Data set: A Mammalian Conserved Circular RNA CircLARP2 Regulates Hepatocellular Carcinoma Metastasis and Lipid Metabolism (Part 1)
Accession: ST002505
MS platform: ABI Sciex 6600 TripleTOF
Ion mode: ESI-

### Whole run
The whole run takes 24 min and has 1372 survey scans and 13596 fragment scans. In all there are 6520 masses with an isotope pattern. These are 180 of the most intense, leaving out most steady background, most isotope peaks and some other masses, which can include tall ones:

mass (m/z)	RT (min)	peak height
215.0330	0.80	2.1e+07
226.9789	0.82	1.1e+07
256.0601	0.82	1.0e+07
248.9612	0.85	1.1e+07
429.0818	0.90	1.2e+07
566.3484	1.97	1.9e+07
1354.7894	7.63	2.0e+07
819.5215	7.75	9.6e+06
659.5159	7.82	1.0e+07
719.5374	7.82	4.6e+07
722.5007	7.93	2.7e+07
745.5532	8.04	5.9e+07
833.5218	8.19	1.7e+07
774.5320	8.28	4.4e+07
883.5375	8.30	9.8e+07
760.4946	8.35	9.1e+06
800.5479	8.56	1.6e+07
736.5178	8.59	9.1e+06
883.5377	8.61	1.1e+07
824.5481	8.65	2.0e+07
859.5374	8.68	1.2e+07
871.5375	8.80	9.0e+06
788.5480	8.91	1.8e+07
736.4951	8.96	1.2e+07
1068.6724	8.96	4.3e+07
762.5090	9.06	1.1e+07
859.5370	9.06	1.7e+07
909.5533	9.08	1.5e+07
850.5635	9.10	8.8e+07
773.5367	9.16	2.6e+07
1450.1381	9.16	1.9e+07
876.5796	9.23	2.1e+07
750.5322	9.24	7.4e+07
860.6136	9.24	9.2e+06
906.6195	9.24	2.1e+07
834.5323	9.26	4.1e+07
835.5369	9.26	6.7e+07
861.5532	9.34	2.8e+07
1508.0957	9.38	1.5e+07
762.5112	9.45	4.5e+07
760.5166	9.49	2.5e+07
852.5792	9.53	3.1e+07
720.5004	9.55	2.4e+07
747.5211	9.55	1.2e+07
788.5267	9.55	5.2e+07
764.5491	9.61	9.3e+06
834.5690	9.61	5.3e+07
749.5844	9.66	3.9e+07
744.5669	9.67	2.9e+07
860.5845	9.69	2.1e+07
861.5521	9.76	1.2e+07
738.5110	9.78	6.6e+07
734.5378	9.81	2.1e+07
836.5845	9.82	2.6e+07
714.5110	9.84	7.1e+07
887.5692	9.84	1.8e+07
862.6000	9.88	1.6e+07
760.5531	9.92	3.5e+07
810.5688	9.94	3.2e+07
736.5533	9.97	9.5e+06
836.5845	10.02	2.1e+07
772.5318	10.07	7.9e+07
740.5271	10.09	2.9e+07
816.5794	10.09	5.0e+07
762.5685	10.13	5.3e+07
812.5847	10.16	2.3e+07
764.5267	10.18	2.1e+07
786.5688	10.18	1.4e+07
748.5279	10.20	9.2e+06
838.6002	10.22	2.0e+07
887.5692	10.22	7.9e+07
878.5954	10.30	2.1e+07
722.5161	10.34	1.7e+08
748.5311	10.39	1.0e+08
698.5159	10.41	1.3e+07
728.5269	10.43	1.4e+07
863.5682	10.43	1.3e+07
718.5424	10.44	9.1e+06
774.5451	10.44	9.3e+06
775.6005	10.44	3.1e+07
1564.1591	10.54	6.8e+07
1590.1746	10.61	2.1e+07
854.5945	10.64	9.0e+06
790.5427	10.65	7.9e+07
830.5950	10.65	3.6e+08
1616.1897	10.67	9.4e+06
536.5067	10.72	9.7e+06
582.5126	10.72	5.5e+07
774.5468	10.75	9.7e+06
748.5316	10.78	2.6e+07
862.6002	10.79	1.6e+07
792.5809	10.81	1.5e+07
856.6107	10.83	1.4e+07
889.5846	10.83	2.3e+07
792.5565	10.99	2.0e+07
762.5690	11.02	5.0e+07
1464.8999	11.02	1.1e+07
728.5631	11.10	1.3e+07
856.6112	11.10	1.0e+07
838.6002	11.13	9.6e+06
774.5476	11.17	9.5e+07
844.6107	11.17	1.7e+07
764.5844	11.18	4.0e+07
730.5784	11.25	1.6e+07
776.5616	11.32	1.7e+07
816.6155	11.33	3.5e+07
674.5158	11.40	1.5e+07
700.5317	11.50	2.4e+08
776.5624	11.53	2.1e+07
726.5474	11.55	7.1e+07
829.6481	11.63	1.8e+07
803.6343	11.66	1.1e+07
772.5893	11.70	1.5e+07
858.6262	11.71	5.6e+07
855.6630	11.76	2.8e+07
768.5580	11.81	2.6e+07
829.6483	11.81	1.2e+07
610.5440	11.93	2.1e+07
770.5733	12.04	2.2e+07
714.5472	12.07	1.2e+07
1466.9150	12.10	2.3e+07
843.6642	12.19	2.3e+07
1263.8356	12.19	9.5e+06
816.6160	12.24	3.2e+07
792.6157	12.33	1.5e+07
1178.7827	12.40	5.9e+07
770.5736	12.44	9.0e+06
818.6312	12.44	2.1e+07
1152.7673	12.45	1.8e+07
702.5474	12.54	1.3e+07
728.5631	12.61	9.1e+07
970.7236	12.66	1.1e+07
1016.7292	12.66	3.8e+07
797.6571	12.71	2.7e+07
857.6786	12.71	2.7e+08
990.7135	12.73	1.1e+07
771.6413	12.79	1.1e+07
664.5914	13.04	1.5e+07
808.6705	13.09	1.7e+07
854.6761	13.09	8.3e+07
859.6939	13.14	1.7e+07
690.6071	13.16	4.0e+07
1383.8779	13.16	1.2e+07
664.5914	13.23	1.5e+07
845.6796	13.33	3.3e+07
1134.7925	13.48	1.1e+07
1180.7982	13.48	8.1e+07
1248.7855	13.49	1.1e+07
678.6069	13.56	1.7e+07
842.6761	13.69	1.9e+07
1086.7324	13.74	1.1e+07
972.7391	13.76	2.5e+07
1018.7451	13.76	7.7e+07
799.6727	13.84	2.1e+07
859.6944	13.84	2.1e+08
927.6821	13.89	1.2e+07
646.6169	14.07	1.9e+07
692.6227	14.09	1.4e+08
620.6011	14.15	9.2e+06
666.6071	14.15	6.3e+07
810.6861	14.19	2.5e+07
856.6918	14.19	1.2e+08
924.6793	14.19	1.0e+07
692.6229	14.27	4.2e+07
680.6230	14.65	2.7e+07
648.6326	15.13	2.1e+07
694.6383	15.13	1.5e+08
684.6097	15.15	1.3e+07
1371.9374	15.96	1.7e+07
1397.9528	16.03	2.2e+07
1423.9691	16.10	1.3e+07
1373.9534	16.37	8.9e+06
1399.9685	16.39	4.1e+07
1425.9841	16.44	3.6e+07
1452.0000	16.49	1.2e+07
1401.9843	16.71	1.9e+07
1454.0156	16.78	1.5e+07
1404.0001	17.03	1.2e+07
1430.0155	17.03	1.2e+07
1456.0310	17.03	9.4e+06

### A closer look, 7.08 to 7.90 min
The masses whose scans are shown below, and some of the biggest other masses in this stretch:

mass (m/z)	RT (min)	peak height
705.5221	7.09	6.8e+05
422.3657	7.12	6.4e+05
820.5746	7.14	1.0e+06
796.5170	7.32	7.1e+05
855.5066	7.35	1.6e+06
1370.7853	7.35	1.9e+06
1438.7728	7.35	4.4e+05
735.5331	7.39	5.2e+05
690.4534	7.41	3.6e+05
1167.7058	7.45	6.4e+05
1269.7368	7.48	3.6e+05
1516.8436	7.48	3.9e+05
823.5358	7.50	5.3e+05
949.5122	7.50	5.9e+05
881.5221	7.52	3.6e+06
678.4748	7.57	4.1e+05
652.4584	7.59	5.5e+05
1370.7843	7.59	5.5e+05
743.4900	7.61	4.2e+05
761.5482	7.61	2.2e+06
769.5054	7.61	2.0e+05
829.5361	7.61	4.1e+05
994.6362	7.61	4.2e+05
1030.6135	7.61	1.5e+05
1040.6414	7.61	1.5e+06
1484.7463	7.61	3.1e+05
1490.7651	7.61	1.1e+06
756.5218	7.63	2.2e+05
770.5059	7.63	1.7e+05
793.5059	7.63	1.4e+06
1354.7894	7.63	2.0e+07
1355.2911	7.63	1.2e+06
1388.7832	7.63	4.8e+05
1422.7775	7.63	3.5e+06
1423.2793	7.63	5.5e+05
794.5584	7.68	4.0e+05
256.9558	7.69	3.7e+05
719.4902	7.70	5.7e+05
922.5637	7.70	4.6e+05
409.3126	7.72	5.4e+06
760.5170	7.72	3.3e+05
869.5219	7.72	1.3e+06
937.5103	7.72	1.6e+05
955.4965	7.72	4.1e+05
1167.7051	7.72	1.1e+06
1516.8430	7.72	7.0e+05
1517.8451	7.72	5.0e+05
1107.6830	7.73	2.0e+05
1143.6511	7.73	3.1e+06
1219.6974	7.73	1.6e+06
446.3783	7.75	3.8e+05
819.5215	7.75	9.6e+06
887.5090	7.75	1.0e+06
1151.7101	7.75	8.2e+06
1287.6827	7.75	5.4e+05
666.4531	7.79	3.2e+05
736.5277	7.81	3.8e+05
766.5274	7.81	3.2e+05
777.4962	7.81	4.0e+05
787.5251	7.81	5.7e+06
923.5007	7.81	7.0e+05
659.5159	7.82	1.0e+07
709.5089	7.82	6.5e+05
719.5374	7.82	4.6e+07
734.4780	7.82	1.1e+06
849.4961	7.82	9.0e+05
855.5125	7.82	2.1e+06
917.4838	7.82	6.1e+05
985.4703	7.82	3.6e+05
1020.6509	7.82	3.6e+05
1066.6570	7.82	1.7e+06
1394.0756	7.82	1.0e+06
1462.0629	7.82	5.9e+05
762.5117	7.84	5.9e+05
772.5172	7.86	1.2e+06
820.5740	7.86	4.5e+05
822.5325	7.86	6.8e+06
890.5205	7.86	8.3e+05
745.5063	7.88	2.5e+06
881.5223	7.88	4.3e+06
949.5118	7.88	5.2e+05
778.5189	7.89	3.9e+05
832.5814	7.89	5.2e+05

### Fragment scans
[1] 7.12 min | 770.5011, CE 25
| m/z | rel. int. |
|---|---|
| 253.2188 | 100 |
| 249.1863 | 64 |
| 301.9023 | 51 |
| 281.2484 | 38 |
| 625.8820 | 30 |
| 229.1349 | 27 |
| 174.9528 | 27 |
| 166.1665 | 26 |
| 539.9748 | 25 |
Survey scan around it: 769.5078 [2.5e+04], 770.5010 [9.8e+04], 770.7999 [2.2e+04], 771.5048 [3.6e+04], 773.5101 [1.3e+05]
Probably PS 35:3, C41H74NO10P, as [M-H]-.

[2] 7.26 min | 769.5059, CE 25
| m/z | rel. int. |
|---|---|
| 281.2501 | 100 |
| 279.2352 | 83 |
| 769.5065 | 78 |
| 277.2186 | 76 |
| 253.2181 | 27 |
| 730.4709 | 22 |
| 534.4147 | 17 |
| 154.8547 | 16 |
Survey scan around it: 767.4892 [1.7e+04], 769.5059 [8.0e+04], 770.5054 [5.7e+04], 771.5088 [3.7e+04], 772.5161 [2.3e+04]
Ion C42H74O10P-, likely [M-H]- of C42H75O10P; structure open. Class: Glycerophospholipids.
Peaks:
- 769.5065 C42H74O10P- (precursor)
- 281.2501 C18H33O2-
- 277.2186 C18H29O2-
- 253.2181 C16H29O2-

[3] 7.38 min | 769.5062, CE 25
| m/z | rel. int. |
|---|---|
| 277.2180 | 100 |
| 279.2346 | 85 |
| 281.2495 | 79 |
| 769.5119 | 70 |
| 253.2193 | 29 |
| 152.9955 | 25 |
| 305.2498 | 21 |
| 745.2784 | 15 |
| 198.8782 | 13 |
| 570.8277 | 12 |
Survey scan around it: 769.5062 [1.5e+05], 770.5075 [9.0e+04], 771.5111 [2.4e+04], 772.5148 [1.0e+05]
Level 3: PG 36:4 | C42H75O10P | [M-H]-. Sum composition; the individual chains are not resolved.
Peaks:
- 769.5119 C42H74O10P- (precursor)
- 305.2498 C20H33O2-
- 281.2495 C18H33O2-
- 279.2346 C18H31O2-
- 277.2180 C18H29O2-
- 152.9955 C3H6O5P-

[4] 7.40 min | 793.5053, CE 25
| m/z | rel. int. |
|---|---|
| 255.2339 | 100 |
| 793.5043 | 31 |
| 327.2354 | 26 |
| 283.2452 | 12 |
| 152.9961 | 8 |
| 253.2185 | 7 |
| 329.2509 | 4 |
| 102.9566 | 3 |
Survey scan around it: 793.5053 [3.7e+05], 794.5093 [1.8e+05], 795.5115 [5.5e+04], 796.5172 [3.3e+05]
Fragments are those of a phosphatidylglycerol (or its isomer BMP). Mass fits PG 16:0_22:6, C44H75O10P, as [M-H]-.
Peaks:
- 793.5043 C44H74O10P- (precursor)
- 255.2339 C16H31O2-
- 253.2185 C16H29O2-
- 152.9961 C3H6O5P-

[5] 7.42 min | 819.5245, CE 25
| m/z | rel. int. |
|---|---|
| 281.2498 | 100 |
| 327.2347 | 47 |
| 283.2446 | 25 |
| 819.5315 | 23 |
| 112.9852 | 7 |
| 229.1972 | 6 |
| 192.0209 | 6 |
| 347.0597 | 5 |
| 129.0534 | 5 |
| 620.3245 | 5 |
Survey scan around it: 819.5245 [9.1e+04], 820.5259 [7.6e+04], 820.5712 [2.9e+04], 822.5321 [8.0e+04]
The ion is C46H76O10P-. Class: Glycerophospholipids.
Peaks:
- 327.2347 C22H31O2-
- 283.2446 C21H31-
- 281.2498 C18H33O2-
- 229.1972 C17H25-

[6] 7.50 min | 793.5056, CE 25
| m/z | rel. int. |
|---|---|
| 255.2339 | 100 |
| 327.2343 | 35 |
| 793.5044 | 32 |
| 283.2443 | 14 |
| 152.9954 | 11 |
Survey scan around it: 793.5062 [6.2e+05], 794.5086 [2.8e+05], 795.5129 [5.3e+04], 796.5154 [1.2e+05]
Lipid: PG 16:0_22:6 (C44H75O10P, [M-H]-).
Peaks:
- 793.5044 C44H74O10P- (precursor)
- 327.2343 C22H31O2-
- 283.2443 C21H31-
- 255.2339 C16H31O2-
- 152.9954 C3H6O5P-

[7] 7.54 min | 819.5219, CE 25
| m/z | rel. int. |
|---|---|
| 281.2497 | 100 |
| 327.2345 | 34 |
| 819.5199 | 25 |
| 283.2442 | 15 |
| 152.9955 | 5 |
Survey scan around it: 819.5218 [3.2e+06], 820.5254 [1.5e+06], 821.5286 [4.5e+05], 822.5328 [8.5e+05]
PG 18:1_22:6, C46H77O10P, [M-H]-; phosphatidylglycerol (or its isomer BMP) by its class-specific fragments. Chain lengths come from the fragments; sn-positions and double-bond positions are open.
Peaks:
- 819.5199 C46H76O10P- (precursor)
- 327.2345 C22H31O2-
- 283.2442 C21H31-
- 281.2497 C18H33O2-
- 152.9955 C3H6O5P-

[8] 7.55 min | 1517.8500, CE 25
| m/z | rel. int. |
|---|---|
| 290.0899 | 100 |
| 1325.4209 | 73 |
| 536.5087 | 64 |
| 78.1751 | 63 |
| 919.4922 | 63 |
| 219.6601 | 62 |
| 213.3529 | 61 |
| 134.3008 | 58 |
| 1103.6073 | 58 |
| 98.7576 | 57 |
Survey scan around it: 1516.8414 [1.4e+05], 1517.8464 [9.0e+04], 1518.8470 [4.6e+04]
Best ion formula, uncertain: C71H126N3O31-. The selected precursor is its M+1 isotope peak.

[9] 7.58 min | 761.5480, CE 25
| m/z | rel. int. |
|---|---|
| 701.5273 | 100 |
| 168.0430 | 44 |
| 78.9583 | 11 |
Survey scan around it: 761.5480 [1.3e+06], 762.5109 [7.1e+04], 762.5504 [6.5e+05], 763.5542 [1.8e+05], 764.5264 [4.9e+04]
Ion C40H78N2O9P-, likely [M+HCOO]- of C39H77N2O7P; structure open.
Peaks:
- 701.5273 C38H74N2O7P- (loss of C2H4O2)
- 168.0430 C4H11NO4P-

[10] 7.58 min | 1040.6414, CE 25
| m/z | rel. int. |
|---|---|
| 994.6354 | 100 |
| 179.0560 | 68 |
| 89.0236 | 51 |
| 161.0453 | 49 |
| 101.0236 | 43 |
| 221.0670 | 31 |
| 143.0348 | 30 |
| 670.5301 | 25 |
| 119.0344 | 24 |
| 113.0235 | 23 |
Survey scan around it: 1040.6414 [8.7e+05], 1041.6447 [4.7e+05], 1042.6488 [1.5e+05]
The ion is C51H94NO20-.
Peaks:
- 994.6354 C50H92NO18- (loss of CH2O2)
- 670.5301 C38H72NO8-
- 221.0670 C8H13O7-
- 179.0560 C6H11O6-
- 161.0453 C6H9O5-
- 143.0348 C6H7O4-

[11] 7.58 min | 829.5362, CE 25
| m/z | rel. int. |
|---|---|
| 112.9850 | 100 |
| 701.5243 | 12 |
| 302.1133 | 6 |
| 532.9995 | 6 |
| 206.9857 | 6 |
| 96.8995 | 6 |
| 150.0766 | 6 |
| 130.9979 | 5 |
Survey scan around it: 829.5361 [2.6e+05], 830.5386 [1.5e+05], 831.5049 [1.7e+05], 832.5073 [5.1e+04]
Elutes with scan 9, and the two masses fit one molecule, C39H77N2O7P, as [M+HCOO]- there and [M+HCOO+HCOONa]- here. The ion is then C41H79N2NaO11P-.
Peaks:
- 112.9850 C2H2NaO4-

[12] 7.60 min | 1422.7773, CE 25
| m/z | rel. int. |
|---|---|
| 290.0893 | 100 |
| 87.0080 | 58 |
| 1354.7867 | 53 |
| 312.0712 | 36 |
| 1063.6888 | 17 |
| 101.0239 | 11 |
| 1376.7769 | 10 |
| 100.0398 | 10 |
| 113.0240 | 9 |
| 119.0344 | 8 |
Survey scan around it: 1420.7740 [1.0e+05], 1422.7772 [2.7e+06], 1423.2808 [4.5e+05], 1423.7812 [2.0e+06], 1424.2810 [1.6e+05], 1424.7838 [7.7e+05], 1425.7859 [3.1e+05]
[M-H+HCOONa]- of C65H117N3O26; a weak lead is CCCCCCCCCCCCCC=CC(O)C(COC1OC(CO)C(OC2OC(CO)C(OC3OC(COC4(C(=O)O)CC(O)C(NC(C)=O)C(C(O)C(O)CO)O4)C(O)C(O)C3NC(C)=O)C(O)C2O)C(O)C1O)NC(=O)CCCCCCCCCCCCCCC or something close to it. Class: Sphingolipids. Another ion of the same compound would help confirm this.
Peaks:
- 1063.6888 C52H100N2NaO18-
- 312.0712 C11H15NNaO8-
- 290.0893 C11H16NO8-
- 113.0240 C5H5O3-
- 101.0239 C4H5O3-
- 100.0398 C4H6NO2-

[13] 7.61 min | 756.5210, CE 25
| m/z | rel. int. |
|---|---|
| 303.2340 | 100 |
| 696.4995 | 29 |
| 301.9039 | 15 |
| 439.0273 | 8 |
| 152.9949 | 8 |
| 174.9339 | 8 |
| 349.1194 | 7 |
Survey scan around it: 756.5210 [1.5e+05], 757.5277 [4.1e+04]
Precursor loses C2H4O2 to 696.4995. No formula scored well. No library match.

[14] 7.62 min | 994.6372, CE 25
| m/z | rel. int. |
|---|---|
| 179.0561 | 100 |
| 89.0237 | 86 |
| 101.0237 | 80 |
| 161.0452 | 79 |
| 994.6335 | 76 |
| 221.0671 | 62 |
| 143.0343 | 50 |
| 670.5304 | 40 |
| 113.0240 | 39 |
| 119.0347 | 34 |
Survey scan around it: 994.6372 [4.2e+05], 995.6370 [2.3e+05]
Comes out with scan 10, and together they fit one molecule, C50H93NO18, as [M+HCOO]- there and [M-H]- here. [M-H]- of C50H93NO18; a weak lead is iGb3Cer d18:1/14:0, CCCCCCCCCCCCCC=CC(O)C(COC1OC(CO)C(OC2OC(CO)C(O)C(OC3OC(CO)C(O)C(O)C3O)C2O)C(O)C1O)NC(=O)CCCCCCCCCCCCC or something close to it. Class: Sphingolipids.
Peaks:
- 994.6335 C50H92NO18- (precursor)
- 670.5304 C38H72NO8-
- 221.0671 C8H13O7-
- 179.0561 C6H11O6-
- 161.0452 C6H9O5-
- 119.0347 C4H7O4-
- 113.0240 C5H5O3-

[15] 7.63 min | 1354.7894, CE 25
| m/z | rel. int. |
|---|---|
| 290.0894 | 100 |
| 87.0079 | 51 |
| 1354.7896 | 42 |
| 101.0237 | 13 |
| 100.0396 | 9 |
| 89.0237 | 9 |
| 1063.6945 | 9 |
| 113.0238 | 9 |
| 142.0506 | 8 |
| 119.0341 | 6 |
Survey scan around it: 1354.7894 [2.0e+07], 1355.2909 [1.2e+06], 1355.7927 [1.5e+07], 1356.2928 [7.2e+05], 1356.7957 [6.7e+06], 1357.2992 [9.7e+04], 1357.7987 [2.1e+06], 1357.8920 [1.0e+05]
Comes out with scan 12, and together they fit one molecule, C65H117N3O26, as [M-H+HCOONa]- there and [M-H]- here. [M-H]- of C65H117N3O26; a weak lead is CCCCCCCCCCCCCC=CC(O)C(COC1OC(CO)C(OC2OC(CO)C(OC3OC(COC4(C(=O)O)CC(O)C(NC(C)=O)C(C(O)C(O)CO)O4)C(O)C(O)C3NC(C)=O)C(O)C2O)C(O)C1O)NC(=O)CCCCCCCCCCCCCCC or something close to it.
Peaks:
- 1354.7896 C65H116N3O26- (precursor)
- 290.0894 C11H16NO8-
- 142.0506 C6H8NO3-

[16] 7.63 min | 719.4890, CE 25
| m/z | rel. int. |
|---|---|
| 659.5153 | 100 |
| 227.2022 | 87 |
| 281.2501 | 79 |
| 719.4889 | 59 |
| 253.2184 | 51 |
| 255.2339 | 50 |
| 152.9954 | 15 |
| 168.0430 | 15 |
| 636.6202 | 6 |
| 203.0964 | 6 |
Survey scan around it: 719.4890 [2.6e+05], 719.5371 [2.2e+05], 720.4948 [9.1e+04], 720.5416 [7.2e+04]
[M-H]- of PG 32:1, C38H73O10P (rule-based lipid annotation). Only the total of carbons and double bonds is known.
Peaks:
- 719.4889 C38H72O10P- (precursor)
- 281.2501 C18H33O2-
- 255.2339 C16H31O2-
- 253.2184 C16H29O2-
- 227.2022 C14H27O2-
- 168.0430 C8H8O4-•
- 152.9954 C3H6O5P-

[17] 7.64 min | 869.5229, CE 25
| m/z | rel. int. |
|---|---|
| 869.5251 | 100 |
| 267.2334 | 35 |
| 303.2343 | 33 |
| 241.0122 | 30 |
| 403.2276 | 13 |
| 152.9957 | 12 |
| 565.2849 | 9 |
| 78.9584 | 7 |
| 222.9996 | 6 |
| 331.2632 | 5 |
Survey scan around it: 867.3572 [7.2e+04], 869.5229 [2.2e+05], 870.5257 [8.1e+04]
PI 17:1_20:4, C46H79O13P, [M-H]-; phosphatidylinositol by its class-specific fragments. Double-bond positions are not determined.
Peaks:
- 869.5251 C46H78O13P- (precursor)
- 403.2276 C20H36O6P-
- 303.2343 C20H31O2-
- 267.2334 C17H31O2-
- 241.0122 C6H10O8P-
- 152.9957 C3H6O5P-
- 78.9584 O3P-

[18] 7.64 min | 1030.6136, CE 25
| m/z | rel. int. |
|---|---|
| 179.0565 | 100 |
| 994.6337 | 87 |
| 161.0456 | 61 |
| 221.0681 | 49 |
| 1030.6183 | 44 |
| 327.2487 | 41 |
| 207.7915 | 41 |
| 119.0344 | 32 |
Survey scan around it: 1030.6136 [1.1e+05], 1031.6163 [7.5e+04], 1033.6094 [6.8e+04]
Comes out with scan 14, and the two masses fit one molecule, C50H93NO18, as [M-H]- there and [M+Cl]- here. [M+Cl]- of C50H93NO18; a weak lead is iGb3Cer d18:1/14:0, CCCCCCCCCCCCCC=CC(O)C(COC1OC(CO)C(OC2OC(CO)C(O)C(OC3OC(CO)C(O)C(O)C3O)C2O)C(O)C1O)NC(=O)CCCCCCCCCCCCC or something close to it. Another ion of the same compound would help confirm this.
Peaks:
- 1030.6183 C50H93ClNO18- (precursor)
- 994.6337 C50H92NO18- (loss of HCl)
- 221.0681 C8H13O7-
- 179.0565 C6H11O6-
- 161.0456 C6H9O5-

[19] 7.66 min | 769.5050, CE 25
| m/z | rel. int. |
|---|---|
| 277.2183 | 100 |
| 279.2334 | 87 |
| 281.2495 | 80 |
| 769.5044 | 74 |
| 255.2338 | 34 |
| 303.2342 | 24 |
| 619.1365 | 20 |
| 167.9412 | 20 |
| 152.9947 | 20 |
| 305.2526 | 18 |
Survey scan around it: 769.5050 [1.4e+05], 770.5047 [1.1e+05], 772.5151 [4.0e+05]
Ion C42H74O10P-, likely [M-H]- of C42H75O10P; structure open.
Peaks:
- 769.5044 C42H74O10P- (precursor)
- 303.2342 C20H31O2-
- 281.2495 C18H33O2-
- 279.2334 C18H31O2-
- 277.2183 C18H29O2-
- 255.2338 C16H31O2-

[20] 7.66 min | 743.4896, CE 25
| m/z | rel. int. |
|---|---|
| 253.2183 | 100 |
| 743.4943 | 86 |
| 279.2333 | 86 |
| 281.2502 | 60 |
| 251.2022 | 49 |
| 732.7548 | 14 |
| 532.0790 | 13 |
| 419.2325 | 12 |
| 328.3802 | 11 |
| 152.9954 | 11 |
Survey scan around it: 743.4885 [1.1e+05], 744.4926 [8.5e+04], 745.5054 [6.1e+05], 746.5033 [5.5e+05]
phosphatidylglycerol (or its isomer BMP); PG 34:3; C40H73O10P; [M-H]-. Only the total of carbons and double bonds is known.
Peaks:
- 743.4943 C40H72O10P- (precursor)
- 281.2502 C18H33O2-
- 279.2333 C18H31O2-
- 253.2183 C16H29O2-
- 251.2022 C16H27O2-
- 152.9954 C3H6O5P-

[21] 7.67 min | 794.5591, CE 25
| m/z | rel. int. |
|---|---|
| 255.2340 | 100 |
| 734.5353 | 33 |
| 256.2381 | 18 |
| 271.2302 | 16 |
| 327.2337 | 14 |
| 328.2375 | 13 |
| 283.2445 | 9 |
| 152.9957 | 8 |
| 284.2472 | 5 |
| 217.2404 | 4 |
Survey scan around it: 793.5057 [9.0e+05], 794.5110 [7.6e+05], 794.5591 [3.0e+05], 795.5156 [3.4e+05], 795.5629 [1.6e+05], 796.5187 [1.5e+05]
Tentatively the lipid PC 32:0;O (C40H80NO9P, [M+HCOO]-). The spectrum may be mixed.
Peaks:
- 734.5353 C39H77NO9P- (loss of C2H4O2)
- 327.2337 C22H31O2-
- 283.2445 C21H31-
- 255.2340 C16H31O2-
- 152.9957 C3H6O5P-

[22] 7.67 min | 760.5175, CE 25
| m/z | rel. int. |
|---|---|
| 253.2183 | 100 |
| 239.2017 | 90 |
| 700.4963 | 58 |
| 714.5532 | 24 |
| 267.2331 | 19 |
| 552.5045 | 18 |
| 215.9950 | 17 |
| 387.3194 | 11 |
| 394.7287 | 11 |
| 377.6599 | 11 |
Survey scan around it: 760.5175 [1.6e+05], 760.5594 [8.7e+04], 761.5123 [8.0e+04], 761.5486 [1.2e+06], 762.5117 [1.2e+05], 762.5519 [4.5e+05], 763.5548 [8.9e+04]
Lipid: PC 15:1_16:1 (C39H74NO8P, [M+HCOO]-).
Peaks:
- 700.4963 C38H71NO8P- (loss of C2H4O2)
- 267.2331 C17H31O2-
- 253.2183 C16H29O2-
- 239.2017 C15H27O2-

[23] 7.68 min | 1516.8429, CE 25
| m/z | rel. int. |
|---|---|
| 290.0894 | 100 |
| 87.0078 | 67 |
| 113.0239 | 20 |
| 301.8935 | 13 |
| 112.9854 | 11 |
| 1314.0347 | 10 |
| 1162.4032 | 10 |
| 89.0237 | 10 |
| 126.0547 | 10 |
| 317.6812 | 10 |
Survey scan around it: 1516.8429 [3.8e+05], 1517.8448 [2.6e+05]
Best ion formula, uncertain: C71H126N3O31-.
Candidates, with the chance of each:
- GM1 d18:1/16:0, CCCCCCCCCCCCCC=CC(O)C(COC1OC(CO)C(OC2OC(CO)C(OC3OC(CO)C(O)C(OC4OC(CO)C(O)C(O)C4O)C3NC(C)=O)C(OC3(C(=O)O)CC(O)C(NC(C)=O)C(C(O)C(O)CO)O3)C2O)C(O)C1O)NC(=O)CCCCCCCCCCCCCCC as [M-H]-: 0.19
- GM1b d18:1/16:0, CCCCCCCCCCCCCC=CC(O)C(COC1OC(CO)C(OC2OC(CO)C(OC3OC(CO)C(O)C(OC4OC(CO)C(O)C(OC5(C(=O)O)CC(O)C(NC(C)=O)C(C(O)C(O)CO)O5)C4O)C3NC(C)=O)C(O)C2O)C(O)C1O)NC(=O)CCCCCCCCCCCCCCC as [M-H]-: 0.04
- GD3 d18:1/18:0, CCCCCCCCCCCCCC=CC(O)C(COC1OC(CO)C(OC2OC(CO)C(O)C(OC3(C(=O)O)CC(O)C(NC(C)=O)C(C(O)C(CO)OC4(C(=O)O)CC(O)C(NC(C)=O)C(C(O)C(O)CO)O4)O3)C2O)C(O)C1O)NC(=O)CCCCCCCCCCCCCCCCC as [M+HCOO]-: 0.04
- none of these: 0.73
Peaks:
- 290.0894 C11H16NO8-

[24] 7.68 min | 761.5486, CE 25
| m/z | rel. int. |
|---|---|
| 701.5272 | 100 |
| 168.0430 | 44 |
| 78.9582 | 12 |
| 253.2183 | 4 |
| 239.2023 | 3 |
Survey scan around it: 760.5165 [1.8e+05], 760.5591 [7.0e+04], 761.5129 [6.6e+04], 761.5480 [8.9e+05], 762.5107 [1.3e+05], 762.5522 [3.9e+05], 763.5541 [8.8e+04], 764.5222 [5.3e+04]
Ion C40H78N2O9P-, likely [M+HCOO]- of C39H77N2O7P; structure open. Class: Sphingolipids.
Peaks:
- 701.5272 C38H74N2O7P- (loss of C2H4O2)
- 253.2183 C16H29O2-
- 168.0430 C4H11NO4P-

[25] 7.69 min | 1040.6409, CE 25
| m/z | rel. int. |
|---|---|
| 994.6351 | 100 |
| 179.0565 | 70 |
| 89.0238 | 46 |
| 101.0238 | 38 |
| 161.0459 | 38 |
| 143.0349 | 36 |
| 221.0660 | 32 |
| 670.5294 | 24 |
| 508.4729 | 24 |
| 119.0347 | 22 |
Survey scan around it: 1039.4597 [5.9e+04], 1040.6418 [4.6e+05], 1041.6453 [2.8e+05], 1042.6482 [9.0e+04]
Elutes with scan 14, and the two masses fit one molecule, C50H93NO18, as [M-H]- there and [M+HCOO]- here. So this ion is probably C51H94NO20-.
Peaks:
- 994.6351 C50H92NO18- (loss of CH2O2)
- 670.5294 C38H72NO8-
- 179.0565 C6H11O6-
- 161.0459 C6H9O5-
- 143.0349 C6H7O4-
- 119.0347 C4H7O4-
- 101.0238 C4H5O3-
- 89.0238 C3H5O3-

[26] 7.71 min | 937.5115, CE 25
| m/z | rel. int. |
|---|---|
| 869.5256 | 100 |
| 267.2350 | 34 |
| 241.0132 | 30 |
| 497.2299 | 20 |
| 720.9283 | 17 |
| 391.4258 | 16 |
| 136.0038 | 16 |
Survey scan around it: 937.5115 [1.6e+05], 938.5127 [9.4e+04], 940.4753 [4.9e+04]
Appears at about the same time as scan 17, and together they fit one molecule, C46H79O13P, as [M-H]- there and [M-H+HCOONa]- here. From this scan alone: Best ion formula, uncertain: C49H78O15P-.

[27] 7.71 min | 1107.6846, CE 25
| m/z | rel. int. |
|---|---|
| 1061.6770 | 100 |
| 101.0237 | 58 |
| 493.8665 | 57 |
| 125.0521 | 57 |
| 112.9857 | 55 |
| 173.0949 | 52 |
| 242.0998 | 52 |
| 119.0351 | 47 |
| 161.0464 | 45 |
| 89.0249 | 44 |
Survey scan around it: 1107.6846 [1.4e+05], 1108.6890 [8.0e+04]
Best ion formula, uncertain: C55H99N2O20-. Another ion of the same compound would help confirm this.

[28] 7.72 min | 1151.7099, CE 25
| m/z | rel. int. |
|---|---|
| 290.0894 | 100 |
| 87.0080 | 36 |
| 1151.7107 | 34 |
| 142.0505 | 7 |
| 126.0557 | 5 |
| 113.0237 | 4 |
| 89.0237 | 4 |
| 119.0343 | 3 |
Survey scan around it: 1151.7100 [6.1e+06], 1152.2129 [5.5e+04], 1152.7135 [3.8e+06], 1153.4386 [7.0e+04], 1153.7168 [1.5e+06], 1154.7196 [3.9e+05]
Ion C57H103N2O21-, likely [M-H]- of C57H104N2O21; structure open. Class: Sphingolipids.
Peaks:
- 1151.7107 C57H103N2O21- (precursor)
- 290.0894 C11H16NO8-
- 142.0505 C6H8NO3-
- 126.0557 C6H8NO2-

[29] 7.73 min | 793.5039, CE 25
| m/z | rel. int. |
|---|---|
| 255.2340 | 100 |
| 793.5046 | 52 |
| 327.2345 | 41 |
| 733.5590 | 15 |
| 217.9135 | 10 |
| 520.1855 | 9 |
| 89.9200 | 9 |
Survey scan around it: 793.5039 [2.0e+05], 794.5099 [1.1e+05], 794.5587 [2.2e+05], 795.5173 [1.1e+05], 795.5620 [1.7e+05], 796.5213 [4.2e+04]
Best ion formula, uncertain: C44H74O10P-.
Peaks:
- 793.5046 C44H74O10P- (precursor)
- 327.2345 C22H31O2-
- 255.2340 C16H31O2-

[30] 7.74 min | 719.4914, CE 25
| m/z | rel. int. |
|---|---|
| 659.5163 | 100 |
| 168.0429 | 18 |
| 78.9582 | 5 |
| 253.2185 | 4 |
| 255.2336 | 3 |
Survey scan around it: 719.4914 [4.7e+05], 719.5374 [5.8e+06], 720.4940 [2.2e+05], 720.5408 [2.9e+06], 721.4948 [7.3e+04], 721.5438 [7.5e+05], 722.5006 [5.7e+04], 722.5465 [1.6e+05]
The ion is C38H72O10P-. A better scan would help confirm this. The spectrum may be mixed.

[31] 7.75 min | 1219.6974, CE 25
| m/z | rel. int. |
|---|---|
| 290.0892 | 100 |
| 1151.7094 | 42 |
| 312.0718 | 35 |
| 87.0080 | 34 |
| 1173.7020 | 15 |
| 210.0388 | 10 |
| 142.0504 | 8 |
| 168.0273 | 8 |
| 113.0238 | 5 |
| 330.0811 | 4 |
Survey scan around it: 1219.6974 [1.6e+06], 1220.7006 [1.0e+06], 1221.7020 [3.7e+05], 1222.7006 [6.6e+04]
Appears at about the same time as scan 28, and the two masses fit one molecule, C57H104N2O21, as [M-H]- there and [M-H+HCOONa]- here. [M-H+HCOONa]- of C57H104N2O21; a weak lead is GM3 d18:0/16:1, CCCCCCC=CCCCCCCCC(=O)NC(COC1OC(CO)C(OC2OC(CO)C(O)C(OC3(C(=O)O)CC(O)C(NC(C)=O)C(C(O)C(O)CO)O3)C2O)C(O)C1O)C(O)CCCCCCCCCCCCCCC or something close to it. Class: Sphingolipids. Another ion of the same compound would help confirm this.
Peaks:
- 312.0718 C11H15NNaO8-
- 290.0892 C11H16NO8-
- 210.0388 C7H9NNaO5-

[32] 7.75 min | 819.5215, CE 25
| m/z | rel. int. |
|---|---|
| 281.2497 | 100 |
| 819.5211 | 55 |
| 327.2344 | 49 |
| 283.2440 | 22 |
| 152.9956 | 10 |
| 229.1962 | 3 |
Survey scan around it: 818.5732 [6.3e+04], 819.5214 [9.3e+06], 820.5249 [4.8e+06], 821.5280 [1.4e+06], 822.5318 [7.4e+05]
Lipid: PG 18:1_22:6 (C46H77O10P, [M-H]-). Double-bond positions are not determined.
Peaks:
- 819.5211 C46H76O10P- (precursor)
- 327.2344 C22H31O2-
- 283.2440 C21H31-
- 281.2497 C18H33O2-
- 152.9956 C3H6O5P-

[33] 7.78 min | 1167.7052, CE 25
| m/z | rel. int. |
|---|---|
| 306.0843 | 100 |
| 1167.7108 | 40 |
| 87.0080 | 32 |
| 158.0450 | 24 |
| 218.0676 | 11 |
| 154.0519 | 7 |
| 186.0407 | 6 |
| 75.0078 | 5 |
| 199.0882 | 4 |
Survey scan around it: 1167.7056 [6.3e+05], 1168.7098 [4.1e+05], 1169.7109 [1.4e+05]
Ion C57H103N2O22-, likely [M-H]- of C57H104N2O22; structure open.
Candidates for C57H104N2O22 [M-H]-, with the chance of each:
- CCCCCCCCCCCCCC=CC(O)C(COC1OC(CO)C(OC2OC(CO)C(O)C(OC3(C(=O)O)CC(O)C(NC(=O)CO)C(C(O)C(O)CO)O3)C2O)C(O)C1O)NC(=O)CCCCCCCCCCCCCCC: 0.43
- none of these: 0.57
Peaks:
- 1167.7108 C57H103N2O22- (precursor)
- 306.0843 C11H16NO9-
- 218.0676 C8H12NO6-
- 199.0882 C12H11N2O-
- 186.0407 C7H8NO5-
- 154.0519 C7H8NO3-

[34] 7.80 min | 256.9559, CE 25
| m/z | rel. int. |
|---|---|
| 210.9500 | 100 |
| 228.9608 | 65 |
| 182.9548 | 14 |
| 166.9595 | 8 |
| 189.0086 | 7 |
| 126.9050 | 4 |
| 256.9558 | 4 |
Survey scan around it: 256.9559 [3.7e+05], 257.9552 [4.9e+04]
Likely inorganic or metal-containing ion.

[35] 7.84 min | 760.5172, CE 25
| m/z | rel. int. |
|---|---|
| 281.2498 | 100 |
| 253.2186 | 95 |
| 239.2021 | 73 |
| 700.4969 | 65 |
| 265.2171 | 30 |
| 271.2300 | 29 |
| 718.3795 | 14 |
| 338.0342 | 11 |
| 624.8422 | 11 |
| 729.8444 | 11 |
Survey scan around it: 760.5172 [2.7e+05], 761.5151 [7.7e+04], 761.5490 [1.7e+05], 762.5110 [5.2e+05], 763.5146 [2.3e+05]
The fragments point to phosphatidylcholine: PC 15:1_16:1, C39H74NO8P, [M+HCOO]-. Chain lengths come from the fragments; sn-positions and double-bond positions are open.
Peaks:
- 281.2498 C18H33O2-
- 253.2186 C16H29O2-
- 239.2021 C15H27O2-

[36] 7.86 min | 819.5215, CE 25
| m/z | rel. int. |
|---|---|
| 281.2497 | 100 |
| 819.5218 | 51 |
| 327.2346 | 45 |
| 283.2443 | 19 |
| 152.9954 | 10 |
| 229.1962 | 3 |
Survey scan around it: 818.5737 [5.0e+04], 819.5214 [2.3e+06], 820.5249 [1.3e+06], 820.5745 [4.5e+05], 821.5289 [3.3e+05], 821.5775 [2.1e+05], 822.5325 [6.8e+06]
[M-H]- of PG 18:1_22:6, C46H77O10P (rule-based lipid annotation). Double-bond positions are not determined.
Peaks:
- 819.5218 C46H76O10P- (precursor)
- 327.2346 C22H31O2-
- 283.2443 C21H31-
- 281.2497 C18H33O2-
- 152.9954 C3H6O5P-

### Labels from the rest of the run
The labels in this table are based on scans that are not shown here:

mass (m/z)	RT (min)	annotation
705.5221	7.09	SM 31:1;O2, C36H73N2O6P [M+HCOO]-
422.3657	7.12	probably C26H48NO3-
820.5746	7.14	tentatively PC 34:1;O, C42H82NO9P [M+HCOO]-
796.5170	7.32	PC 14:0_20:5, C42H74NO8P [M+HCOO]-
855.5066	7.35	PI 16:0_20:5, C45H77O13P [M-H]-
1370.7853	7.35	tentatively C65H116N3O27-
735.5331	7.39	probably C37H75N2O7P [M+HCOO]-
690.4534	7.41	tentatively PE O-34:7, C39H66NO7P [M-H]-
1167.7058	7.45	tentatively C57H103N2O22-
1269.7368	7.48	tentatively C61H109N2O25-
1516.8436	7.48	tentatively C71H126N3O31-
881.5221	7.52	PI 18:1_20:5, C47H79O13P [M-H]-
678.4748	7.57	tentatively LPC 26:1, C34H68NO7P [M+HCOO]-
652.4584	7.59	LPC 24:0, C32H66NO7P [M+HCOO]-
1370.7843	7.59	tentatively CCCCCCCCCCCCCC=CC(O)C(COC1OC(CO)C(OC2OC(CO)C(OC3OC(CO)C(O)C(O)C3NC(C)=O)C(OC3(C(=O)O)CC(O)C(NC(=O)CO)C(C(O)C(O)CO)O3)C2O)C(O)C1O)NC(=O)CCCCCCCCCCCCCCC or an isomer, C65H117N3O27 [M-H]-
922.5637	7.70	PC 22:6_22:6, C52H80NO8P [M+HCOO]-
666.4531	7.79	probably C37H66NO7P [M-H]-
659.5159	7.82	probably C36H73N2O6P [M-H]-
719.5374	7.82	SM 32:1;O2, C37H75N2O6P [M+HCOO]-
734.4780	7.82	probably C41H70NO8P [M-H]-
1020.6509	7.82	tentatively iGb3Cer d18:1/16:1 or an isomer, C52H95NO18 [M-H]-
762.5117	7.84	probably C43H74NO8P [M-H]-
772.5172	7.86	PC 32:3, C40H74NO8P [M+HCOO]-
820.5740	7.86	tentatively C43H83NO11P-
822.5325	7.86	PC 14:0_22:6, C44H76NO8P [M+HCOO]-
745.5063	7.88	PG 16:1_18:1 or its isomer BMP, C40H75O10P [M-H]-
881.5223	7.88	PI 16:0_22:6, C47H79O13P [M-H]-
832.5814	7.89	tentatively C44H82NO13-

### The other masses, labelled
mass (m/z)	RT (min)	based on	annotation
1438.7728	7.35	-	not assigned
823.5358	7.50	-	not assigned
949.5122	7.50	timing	probably [M-H+HCOONa]- of the molecule that gives 881.5221 (PI 18:1_20:5)
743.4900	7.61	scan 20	PG 34:3 or its isomer BMP, C40H73O10P [M-H]-
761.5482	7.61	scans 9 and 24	probably C39H77N2O7P [M+HCOO]-
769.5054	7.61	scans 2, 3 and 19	PG 36:4 or its isomer BMP, C42H75O10P [M-H]-
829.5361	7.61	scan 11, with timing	probably [M+HCOO+HCOONa]- of the molecule that gives 761.5482 (C39H77N2O7P)
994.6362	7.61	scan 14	tentatively iGb3Cer d18:1/14:0 or an isomer, C50H93NO18 [M-H]-
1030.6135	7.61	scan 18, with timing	probably [M+Cl]- of the molecule that gives 994.6362 (tentatively iGb3Cer d18:1/14:0 or an isomer)
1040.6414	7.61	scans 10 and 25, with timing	probably [M+HCOO]- of the molecule that gives 994.6362 (tentatively iGb3Cer d18:1/14:0 or an isomer)
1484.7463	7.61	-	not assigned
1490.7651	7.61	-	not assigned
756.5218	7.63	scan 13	not assigned
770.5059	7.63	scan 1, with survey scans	probably an isotope peak of 769.5054, and not the ion that its scan alone suggests
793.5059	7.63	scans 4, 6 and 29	PG 16:0_22:6 or its isomer BMP, C44H75O10P [M-H]-
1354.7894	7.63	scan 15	tentatively CCCCCCCCCCCCCC=CC(O)C(COC1OC(CO)C(OC2OC(CO)C(OC3OC(COC4(C(=O)O)CC(O)C(NC(C)=O)C(C(O)C(O)CO)O4)C(O)C(O)C3NC(C)=O)C(O)C2O)C(O)C1O)NC(=O)CCCCCCCCCCCCCCC or an isomer, C65H117N3O26 [M-H]-
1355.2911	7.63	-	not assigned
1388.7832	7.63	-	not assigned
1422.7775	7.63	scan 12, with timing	probably [M-H+HCOONa]- of the molecule that gives 1354.7894 (C65H117N3O26)
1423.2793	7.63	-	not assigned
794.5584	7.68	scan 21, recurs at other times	tentatively PC 32:0;O, C40H80NO9P [M+HCOO]- (the spectrum may be mixed) (perhaps background, or a peak's tail)
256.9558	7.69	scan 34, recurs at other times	probably an inorganic or metal-containing ion (perhaps background, or a peak's tail)
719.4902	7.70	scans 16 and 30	PG 32:1 or its isomer BMP, C38H73O10P [M-H]-
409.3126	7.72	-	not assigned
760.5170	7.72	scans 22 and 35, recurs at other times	PC 15:1_16:1, C39H74NO8P [M+HCOO]- (perhaps background, or a peak's tail)
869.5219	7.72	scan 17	PI 17:1_20:4, C46H79O13P [M-H]-
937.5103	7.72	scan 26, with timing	tentatively C49H78O15P-, though it may just be [M-H+HCOONa]- of the molecule that gives 869.5219 (PI 17:1_20:4)
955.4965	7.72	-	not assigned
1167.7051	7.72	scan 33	probably C57H104N2O22 [M-H]-
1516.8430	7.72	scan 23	tentatively C71H126N3O31-
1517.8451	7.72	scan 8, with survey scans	probably an isotope peak of 1516.8430
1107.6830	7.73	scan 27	tentatively C55H99N2O20-
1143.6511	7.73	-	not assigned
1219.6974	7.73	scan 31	tentatively GM3 d18:0/16:1 or an isomer, C57H104N2O21 [M-H+HCOONa]-
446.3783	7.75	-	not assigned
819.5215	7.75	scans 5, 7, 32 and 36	PG 18:1_22:6 or its isomer BMP, C46H77O10P [M-H]-
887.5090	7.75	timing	probably [M-H+HCOONa]- of the molecule that gives 819.5215 (PG 18:1_22:6 or its isomer BMP)
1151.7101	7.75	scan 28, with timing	probably [M-H]- of the molecule that gives 1219.6974 (tentatively GM3 d18:0/16:1 or an isomer)
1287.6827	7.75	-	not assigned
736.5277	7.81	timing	probably [M+NO3]- of the molecule that gives 719.5374 (SM 32:1;O2)
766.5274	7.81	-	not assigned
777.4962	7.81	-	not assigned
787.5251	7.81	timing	probably [M+HCOO+HCOONa]- of the molecule that gives 719.5374 (SM 32:1;O2)
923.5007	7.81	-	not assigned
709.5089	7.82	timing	probably [M+Cl]- of the molecule that gives 719.5374 (SM 32:1;O2)
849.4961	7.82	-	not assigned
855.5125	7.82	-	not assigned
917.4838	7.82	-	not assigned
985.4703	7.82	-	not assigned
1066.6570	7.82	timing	probably [M+HCOO]- of the molecule that gives 1020.6509 (tentatively iGb3Cer d18:1/16:1 or an isomer)
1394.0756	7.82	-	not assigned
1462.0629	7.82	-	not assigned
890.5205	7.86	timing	probably [M+HCOO+HCOONa]- of the molecule that gives 822.5325 (PC 14:0_22:6)
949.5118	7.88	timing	probably [M-H+HCOONa]- of the molecule that gives 881.5223 (PI 16:0_22:6)
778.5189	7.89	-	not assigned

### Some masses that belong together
- At 7.52 min, 2 masses probably come from one molecule, PI 18:1_20:5 (C47H79O13P): 881.5221 [M-H]- and 949.5122 [M-H+HCOONa]-.
- At 7.61 min, 3 masses probably come from one molecule, tentatively iGb3Cer d18:1/14:0 or an isomer (C50H93NO18): 994.6362 [M-H]-, 1040.6414 [M+HCOO]- and 1030.6135 [M+Cl]-.
- At 7.61 min, 2 masses probably come from one molecule, C39H77N2O7P: 761.5482 [M+HCOO]- and 829.5361 [M+HCOO+HCOONa]-.
- At 7.63 min, 2 masses probably come from one molecule, tentatively CCCCCCCCCCCCCC=CC(O)C(COC1OC(CO)C(OC2OC(CO)C(OC3OC(COC4(C(=O)O)CC(O)C(NC(C)=O)C(C(O)C(O)CO)O4)C(O)C(O)C3NC(C)=O)C(O)C2O)C(O)C1O)NC(=O)CCCCCCCCCCCCCCC or an isomer (C65H117N3O26): 1354.7894 [M-H]- and 1422.7775 [M-H+HCOONa]-.
- At 7.73 min, 2 masses probably come from one molecule, tentatively GM3 d18:0/16:1 or an isomer (C57H104N2O21): 1219.6974 [M-H+HCOONa]- and 1151.7101 [M-H]-.
- At 7.75 min, 2 masses probably come from one molecule, PG 18:1_22:6 or its isomer BMP (C46H77O10P): 819.5215 [M-H]- and 887.5090 [M-H+HCOONa]-.
- At 7.82 min, 4 masses probably come from one molecule, SM 32:1;O2 (C37H75N2O6P): 719.5374 [M+HCOO]-, 709.5089 [M+Cl]-, 736.5277 [M+NO3]- and 787.5251 [M+HCOO+HCOONa]-.
- At 7.82 min, 2 masses probably come from one molecule, tentatively iGb3Cer d18:1/16:1 or an isomer (C52H95NO18): 1020.6509 [M-H]- and 1066.6570 [M+HCOO]-.
- At 7.86 min, 2 masses probably come from one molecule, PC 14:0_22:6 (C44H76NO8P): 822.5325 [M+HCOO]- and 890.5205 [M+HCOO+HCOONa]-.
- At 7.88 min, 2 masses probably come from one molecule, PI 16:0_22:6 (C47H79O13P): 881.5223 [M-H]- and 949.5118 [M-H+HCOONa]-.